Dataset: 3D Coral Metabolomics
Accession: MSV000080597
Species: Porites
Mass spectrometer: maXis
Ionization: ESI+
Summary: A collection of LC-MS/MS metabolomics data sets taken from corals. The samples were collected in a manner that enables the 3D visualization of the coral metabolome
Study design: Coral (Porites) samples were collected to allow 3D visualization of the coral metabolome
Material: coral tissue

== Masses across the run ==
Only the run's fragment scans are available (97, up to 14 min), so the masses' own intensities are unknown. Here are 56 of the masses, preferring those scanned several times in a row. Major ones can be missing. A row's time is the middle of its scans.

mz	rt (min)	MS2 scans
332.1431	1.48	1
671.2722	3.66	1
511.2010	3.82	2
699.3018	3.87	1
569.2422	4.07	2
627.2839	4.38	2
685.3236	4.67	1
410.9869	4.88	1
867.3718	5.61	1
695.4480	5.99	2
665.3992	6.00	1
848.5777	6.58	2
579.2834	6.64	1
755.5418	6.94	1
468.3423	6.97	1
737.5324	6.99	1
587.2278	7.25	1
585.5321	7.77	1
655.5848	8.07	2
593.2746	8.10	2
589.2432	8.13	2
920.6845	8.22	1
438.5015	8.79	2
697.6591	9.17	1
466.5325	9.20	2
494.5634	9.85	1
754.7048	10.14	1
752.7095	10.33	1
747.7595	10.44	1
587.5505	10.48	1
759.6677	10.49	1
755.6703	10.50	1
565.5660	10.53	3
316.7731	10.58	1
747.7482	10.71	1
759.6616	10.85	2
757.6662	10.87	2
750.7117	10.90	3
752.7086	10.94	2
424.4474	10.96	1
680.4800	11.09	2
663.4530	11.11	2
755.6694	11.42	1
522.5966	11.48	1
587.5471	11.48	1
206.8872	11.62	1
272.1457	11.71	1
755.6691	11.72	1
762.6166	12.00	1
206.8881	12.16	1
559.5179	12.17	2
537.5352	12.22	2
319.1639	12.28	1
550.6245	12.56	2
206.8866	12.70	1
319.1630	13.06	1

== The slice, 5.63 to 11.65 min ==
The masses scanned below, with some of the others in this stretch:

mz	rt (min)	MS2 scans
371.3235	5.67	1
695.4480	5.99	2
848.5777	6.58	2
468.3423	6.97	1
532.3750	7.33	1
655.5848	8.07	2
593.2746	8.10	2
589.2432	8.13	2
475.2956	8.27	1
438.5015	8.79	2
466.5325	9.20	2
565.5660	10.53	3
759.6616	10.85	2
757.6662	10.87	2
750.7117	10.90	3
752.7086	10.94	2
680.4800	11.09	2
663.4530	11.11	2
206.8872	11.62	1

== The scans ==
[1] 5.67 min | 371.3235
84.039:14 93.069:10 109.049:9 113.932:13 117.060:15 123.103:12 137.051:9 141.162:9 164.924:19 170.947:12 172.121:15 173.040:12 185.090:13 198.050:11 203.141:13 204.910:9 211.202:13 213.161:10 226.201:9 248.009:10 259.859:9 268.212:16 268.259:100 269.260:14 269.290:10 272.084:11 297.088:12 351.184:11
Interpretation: Composition C21H43N2O3+; not identified further. A better scan would help confirm this. Some main peaks are unassigned, so the spectrum may be mixed.

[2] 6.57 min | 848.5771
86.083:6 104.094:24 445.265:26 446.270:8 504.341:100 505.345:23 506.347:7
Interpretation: Tentatively the lipid PC 40:7;O (C48H82NO9P, [M+H]+). (p = 0.55).
Peak formulas, by exact mass:
504.341: C26H51NO6P+

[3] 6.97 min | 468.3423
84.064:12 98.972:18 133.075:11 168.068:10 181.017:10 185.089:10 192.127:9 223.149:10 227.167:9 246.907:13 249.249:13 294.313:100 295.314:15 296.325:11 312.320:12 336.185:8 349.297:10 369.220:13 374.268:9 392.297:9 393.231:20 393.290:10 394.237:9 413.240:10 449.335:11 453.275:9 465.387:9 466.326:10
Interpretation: Tentative composition C23H51NO6P+. A better scan would help confirm this.

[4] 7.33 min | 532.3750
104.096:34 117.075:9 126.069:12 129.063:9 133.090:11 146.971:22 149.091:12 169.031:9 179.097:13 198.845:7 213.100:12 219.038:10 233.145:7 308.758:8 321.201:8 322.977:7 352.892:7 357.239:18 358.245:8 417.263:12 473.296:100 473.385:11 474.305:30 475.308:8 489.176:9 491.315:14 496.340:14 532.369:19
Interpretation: Tentative composition C26H56NNaO6P+. (p = 0.53). Likely class: Glycerophospholipids.
Peak formulas, by exact mass:
532.369: precursor
473.296: C23H47NaO6P+
357.239: C16H38O6P+
219.038: C6H13NaO5P+

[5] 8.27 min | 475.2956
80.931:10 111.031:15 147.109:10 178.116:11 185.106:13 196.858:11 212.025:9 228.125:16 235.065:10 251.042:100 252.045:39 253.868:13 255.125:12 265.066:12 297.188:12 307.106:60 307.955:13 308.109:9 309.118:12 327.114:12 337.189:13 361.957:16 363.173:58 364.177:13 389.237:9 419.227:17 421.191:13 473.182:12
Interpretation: Tentative composition C28H44O4P+. A better scan would help confirm this. Some main peaks are unassigned, so the spectrum may be mixed.

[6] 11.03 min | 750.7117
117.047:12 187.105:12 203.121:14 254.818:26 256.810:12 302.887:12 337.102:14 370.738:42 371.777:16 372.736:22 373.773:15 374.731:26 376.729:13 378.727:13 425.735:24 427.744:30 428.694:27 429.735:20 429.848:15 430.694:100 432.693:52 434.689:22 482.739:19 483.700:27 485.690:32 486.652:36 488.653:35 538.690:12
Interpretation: Tentative composition C51H92NO2+. Some main peaks are unassigned, so the spectrum may be mixed.

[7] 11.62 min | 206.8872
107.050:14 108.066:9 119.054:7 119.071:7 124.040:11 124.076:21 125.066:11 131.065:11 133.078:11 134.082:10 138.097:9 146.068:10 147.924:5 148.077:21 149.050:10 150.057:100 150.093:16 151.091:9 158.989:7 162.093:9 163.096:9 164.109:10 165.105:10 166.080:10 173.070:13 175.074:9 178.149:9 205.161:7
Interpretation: No annotation.

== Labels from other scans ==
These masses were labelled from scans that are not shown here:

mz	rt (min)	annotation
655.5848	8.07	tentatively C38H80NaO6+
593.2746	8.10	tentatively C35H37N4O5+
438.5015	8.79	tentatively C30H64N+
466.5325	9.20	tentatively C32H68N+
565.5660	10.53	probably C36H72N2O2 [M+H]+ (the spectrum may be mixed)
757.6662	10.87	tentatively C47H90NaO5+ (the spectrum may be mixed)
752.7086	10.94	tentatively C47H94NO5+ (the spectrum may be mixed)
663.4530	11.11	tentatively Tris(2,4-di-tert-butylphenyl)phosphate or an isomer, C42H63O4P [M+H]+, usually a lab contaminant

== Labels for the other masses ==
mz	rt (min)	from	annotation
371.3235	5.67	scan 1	probably C21H43N2O3+ (the spectrum may be mixed)
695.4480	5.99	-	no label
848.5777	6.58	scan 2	tentatively PC 40:7;O, C48H82NO9P [M+H]+
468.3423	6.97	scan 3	tentatively C23H51NO6P+
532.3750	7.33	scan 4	tentatively C26H56NNaO6P+
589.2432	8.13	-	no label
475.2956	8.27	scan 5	tentatively C28H44O4P+ (the spectrum may be mixed)
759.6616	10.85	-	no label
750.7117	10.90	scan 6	tentatively C51H92NO2+ (the spectrum may be mixed)
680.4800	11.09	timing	probably [M+NH4]+ of the molecule that gives 663.4530 (tentatively Tris(2,4-di-tert-butylphenyl)phosphate or an isomer), usually a lab contaminant
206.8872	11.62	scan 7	no label

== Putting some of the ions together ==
- At 11.11 min, 2 masses probably come from one molecule, tentatively Tris(2,4-di-tert-butylphenyl)phosphate or an isomer (C42H63O4P), usually a lab contaminant: 663.4530 [M+H]+ and 680.4800 [M+NH4]+.